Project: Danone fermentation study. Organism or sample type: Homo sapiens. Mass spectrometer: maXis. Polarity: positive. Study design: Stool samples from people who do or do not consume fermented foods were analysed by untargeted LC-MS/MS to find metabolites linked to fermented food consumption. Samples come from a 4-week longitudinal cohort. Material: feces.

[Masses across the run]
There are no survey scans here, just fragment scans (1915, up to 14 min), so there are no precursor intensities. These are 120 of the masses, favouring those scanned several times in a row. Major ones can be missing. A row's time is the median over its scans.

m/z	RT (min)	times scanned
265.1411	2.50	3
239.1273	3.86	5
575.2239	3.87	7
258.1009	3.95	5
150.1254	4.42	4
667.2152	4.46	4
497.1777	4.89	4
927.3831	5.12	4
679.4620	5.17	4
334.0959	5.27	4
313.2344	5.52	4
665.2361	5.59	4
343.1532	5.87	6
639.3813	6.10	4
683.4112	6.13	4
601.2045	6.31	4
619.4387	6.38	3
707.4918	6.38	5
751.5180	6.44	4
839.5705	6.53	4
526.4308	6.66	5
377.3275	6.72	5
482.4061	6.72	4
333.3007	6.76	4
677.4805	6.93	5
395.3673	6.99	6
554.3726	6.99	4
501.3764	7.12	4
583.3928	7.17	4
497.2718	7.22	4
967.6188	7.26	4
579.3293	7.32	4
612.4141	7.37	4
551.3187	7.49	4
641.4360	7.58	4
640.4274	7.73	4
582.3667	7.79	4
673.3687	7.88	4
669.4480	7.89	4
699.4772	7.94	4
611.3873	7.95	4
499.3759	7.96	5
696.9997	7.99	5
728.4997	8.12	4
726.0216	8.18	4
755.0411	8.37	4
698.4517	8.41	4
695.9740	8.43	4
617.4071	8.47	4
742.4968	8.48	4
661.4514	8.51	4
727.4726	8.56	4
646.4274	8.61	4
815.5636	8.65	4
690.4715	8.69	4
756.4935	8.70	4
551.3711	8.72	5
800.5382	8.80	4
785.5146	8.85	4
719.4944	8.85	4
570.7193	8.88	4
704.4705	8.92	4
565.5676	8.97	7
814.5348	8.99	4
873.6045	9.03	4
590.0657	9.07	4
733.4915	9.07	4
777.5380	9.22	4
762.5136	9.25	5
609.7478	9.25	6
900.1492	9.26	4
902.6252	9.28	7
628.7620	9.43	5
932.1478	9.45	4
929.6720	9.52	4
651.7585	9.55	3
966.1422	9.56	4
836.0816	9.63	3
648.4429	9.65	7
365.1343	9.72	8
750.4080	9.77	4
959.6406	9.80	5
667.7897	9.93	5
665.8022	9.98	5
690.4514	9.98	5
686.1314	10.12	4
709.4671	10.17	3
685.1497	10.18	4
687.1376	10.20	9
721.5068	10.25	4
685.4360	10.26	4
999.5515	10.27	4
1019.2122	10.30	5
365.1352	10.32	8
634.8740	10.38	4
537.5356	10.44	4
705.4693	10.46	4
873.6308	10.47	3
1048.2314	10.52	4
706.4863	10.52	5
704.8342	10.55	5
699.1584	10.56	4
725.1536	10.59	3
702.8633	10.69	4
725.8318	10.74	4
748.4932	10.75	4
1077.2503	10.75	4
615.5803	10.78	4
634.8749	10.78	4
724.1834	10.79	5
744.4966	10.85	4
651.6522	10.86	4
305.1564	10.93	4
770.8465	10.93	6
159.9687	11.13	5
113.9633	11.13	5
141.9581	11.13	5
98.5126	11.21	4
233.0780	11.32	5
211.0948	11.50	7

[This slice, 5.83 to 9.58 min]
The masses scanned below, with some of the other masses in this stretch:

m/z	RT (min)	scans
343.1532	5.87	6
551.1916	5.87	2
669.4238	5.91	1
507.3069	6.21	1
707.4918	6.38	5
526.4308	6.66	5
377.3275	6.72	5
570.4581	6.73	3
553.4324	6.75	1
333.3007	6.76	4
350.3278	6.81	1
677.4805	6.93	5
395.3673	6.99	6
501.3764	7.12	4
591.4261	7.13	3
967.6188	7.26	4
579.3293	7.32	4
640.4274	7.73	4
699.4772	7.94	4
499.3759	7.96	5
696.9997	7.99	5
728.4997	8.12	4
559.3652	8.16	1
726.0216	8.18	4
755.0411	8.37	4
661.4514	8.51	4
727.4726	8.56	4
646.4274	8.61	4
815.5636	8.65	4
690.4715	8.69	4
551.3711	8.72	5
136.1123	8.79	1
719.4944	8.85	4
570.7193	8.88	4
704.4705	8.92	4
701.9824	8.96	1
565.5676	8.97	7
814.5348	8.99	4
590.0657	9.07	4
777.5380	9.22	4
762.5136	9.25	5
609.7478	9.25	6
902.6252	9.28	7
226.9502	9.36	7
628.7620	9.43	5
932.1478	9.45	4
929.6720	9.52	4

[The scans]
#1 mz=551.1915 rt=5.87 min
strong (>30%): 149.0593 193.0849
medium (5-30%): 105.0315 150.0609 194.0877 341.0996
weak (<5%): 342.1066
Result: Likely formula C30H30O10 ([M+H]+, ion C30H31O10+). Class: Benzene and substituted derivatives.
Assigned peaks:
  341.0996: C19H17O6+
  193.0849: C11H13O3+
  149.0593: C9H9O2+
Ranked candidates for C30H30O10 [M+H]+:
  O=C(OCCOCCOC(=O)c1ccccc1C(=O)OCCOCCOC(=O)c1ccccc1)c1ccccc1 (in silico) 0.22
  none of these 0.78

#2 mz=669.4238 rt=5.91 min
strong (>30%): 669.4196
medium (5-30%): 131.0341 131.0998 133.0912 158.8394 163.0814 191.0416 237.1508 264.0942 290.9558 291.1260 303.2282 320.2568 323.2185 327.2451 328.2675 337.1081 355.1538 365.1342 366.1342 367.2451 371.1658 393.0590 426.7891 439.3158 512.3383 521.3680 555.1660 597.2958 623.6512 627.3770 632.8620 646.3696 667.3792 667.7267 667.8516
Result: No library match. No confident formula. Losses from the precursor: C3H6 to 627.3770.

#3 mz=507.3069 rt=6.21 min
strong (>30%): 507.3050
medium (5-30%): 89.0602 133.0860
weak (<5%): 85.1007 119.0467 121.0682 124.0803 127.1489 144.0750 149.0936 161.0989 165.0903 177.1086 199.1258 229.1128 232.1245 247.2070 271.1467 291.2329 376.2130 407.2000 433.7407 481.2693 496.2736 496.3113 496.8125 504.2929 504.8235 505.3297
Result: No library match. No confident formula. By mass alone: 133.0860 C6H13O3+, 127.1489 C9H19+, 89.0602 C4H9O2+, 85.1007 C6H13+. Commonly read as 133.0860 (polyethylene glycol unit), 89.0602 (polyethylene glycol unit), though other structures fit.

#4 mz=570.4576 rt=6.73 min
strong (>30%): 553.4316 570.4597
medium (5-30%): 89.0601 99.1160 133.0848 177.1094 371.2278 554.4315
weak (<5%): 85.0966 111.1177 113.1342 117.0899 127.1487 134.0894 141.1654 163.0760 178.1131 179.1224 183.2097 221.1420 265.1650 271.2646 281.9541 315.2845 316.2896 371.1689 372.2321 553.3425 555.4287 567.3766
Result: Likely formula C29H60O9 ([M+NH4]+, ion C29H64NO9+). Class: Organooxygen compounds.
Assigned peaks:
  570.4597: C29H64NO9+ precursor
  553.4316: C29H61O9+ loss of NH3
  371.2278: C16H35O9+
  183.2097: C13H27+
  133.0848: C6H13O3+
  117.0899: C6H13O2+
  99.1160: C7H15+
  89.0601: C4H9O2+
Ranked candidates for C29H60O9 [M+NH4]+:
  CCCCCCCCCCCCCOCCOCCOCCOCCOCCOCCOCCOCCO 0.33
  CC(C)CCCCCCCCCCOCCOCCOCCOCCOCCOCCOCCOCCO 0.07
  none of these 0.60

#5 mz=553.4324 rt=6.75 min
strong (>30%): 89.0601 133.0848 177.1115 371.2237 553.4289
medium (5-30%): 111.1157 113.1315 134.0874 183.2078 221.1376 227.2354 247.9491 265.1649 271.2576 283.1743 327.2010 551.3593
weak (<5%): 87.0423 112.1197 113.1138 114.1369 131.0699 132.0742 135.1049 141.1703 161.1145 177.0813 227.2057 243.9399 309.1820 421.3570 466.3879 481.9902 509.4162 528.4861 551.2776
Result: Elutes with scan 4, and together they fit one molecule, C29H60O9, as [M+NH4]+ there and [M+H]+ here. That would make the ion C29H61O9+.
Assigned peaks:
  553.4289: C29H61O9+ precursor
  327.2010: C14H31O8+
  283.1743: C12H27O7+
  265.1649: C12H25O6+
  227.2354: C15H31O+
  221.1376: C10H21O5+
  177.1115: C8H17O4+
  133.0848: C6H13O3+
  131.0699: C6H11O3+
  113.1315: C8H17+
  111.1157: C8H15+
  89.0601: C4H9O2+
Ranked candidates for C29H60O9 [M+H]+:
  CCCCCCCCCCCCCOCCOCCOCCOCCOCCOCCOCCOCCO 0.36
  CC(C)CCCCCCCCCCOCCOCCOCCOCCOCCOCCOCCOCCO 0.05
  none of these 0.59

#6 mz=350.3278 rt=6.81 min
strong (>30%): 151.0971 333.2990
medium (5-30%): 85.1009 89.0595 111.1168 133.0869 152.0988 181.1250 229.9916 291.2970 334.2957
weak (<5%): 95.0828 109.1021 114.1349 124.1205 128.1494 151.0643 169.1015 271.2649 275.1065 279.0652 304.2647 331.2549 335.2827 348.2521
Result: Likely formula C19H40O4 ([M+NH4]+, ion C19H44NO4+). Class: Organooxygen compounds.
Assigned peaks:
  334.2957: C18H40NO4+ loss of CH4
  333.2990: C19H41O4+ loss of NH3
  151.0971: C6H15O4+
  111.1168: C8H15+
  85.1009: C6H13+
Ranked candidates for C19H40O4 [M+NH4]+:
  2-[2-(2-tridecoxyethoxy)ethoxy]ethanol, CCCCCCCCCCCCCOCCOCCOCCO 0.50
  2-[2-[2-(11-methyldodecoxy)ethoxy]ethoxy]ethanol, CC(C)CCCCCCCCCCOCCOCCOCCO 0.08
  none of these 0.42

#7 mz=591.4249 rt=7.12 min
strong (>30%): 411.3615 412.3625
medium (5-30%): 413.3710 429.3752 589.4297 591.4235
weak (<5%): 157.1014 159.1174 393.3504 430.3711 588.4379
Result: Likely formula C35H58O7 ([M+H]+, ion C35H59O7+).
Assigned peaks:
  591.4235: C35H59O7+ precursor
  411.3615: C29H47O+
Ranked candidates for C35H58O7 [M+H]+:
  CCC(CCC(C)C1CCC2C3C(=O)C=C4CC(OC5OC(CO)C(O)C(O)C5O)CCC4(C)C3CCC12C)C(C)C 0.47
  none of these 0.53

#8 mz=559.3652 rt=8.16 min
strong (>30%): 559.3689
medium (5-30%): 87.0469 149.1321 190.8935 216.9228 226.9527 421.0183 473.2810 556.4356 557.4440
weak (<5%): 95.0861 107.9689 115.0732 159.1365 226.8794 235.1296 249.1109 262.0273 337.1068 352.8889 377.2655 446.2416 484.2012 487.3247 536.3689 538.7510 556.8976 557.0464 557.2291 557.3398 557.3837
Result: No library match. No confident formula. By mass alone: 149.1321 C11H17+, 95.0861 C7H11+.

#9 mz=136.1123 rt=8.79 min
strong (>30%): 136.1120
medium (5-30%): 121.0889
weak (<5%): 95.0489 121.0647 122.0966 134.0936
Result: Composition C9H14N+; not identified further.
Assigned peaks:
  136.1120: C9H14N+ precursor
  122.0966: C8H12N+ loss of CH2
  121.0889: C8H11N+•

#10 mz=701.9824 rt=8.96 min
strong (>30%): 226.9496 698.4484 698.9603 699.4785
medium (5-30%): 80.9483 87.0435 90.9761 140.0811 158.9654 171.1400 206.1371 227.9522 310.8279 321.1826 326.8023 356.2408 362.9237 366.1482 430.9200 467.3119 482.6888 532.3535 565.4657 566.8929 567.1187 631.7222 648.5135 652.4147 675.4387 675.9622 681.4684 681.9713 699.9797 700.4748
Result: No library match. No confident formula. By mass alone: 140.0811 C6H10N3O+, 87.0435 C4H7O2+.

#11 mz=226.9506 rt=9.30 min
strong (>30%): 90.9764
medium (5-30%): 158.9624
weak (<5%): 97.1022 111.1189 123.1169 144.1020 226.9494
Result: Likely salt cluster ion. This scan alone may not settle the call.

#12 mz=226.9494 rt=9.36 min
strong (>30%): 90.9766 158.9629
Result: Likely salt cluster ion. This scan alone may not settle the call.

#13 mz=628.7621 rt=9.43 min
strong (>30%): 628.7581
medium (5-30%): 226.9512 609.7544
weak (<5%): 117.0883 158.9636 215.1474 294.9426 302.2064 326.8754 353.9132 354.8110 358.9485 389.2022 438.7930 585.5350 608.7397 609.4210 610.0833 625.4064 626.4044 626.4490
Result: Likely inorganic or metal-containing ion. This scan alone may not settle the call.

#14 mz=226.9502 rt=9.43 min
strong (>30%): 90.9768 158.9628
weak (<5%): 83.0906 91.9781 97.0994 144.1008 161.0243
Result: Likely salt cluster ion. This scan alone may not settle the call.

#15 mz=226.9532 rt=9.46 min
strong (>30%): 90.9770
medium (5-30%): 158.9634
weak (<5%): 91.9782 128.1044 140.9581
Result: Likely salt cluster ion.

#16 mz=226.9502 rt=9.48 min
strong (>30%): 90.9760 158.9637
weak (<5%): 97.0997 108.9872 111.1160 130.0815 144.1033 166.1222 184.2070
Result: Likely salt cluster ion. This scan alone may not settle the call.

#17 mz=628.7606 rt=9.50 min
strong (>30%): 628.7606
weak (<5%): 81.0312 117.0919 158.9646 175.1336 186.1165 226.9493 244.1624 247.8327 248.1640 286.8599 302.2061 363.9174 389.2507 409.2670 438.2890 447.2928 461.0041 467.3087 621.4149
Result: Likely inorganic or metal-containing ion. This scan alone may not settle the call.

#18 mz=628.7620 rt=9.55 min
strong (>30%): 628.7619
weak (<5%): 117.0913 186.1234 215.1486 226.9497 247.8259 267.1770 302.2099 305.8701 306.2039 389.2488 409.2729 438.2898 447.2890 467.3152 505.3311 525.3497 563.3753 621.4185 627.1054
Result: Likely inorganic or metal-containing ion. This scan alone may not settle the call.

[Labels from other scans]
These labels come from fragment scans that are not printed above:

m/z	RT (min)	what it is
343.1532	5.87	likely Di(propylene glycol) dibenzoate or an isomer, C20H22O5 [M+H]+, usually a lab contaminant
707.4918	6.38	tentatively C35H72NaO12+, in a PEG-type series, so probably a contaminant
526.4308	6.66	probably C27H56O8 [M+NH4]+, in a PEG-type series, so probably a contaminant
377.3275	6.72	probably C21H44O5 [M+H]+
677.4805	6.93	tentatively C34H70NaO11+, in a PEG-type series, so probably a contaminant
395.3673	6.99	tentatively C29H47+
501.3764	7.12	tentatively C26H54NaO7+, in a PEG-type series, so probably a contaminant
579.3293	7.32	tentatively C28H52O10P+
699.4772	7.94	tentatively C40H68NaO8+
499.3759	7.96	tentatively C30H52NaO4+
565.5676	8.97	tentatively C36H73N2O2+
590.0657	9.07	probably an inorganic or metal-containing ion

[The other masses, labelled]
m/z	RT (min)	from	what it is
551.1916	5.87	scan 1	probably C30H30O10 [M+H]+
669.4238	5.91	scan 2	unlabelled
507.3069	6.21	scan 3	unlabelled
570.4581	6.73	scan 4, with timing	probably [M+NH4]+ of the molecule that gives 553.4324 (C29H60O9)
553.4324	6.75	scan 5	probably C29H60O9 [M+H]+
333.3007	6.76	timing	probably [M+H]+ of the molecule that gives 350.3278 (C19H40O4), in a PEG-type series, so probably a contaminant
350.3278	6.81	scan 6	probably C19H40O4 [M+NH4]+, in a PEG-type series, so probably a contaminant
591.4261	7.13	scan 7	probably C35H58O7 [M+H]+
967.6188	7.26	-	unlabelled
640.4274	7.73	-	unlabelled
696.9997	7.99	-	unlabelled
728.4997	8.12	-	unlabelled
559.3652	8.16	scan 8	unlabelled
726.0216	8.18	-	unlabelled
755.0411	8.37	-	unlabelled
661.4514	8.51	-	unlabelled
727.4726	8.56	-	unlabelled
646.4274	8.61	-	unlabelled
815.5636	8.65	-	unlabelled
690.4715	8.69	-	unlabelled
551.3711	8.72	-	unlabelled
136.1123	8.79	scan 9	C9H14N+
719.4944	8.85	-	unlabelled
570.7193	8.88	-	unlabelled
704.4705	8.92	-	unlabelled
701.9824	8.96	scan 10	unlabelled
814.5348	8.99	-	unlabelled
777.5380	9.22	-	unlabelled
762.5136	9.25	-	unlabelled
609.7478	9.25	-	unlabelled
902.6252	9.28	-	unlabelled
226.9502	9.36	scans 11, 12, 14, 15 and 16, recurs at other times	probably a salt cluster ion (perhaps background, or a peak's tail)
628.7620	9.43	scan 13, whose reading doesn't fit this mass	unlabelled
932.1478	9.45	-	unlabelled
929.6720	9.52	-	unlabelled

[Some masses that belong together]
- At 6.75 min, 2 masses probably come from one molecule, C29H60O9: 553.4324 [M+H]+ and 570.4581 [M+NH4]+.
- At 6.81 min, 2 masses probably come from one molecule, C19H40O4, in a PEG-type series, so probably a contaminant: 350.3278 [M+NH4]+ and 333.3007 [M+H]+.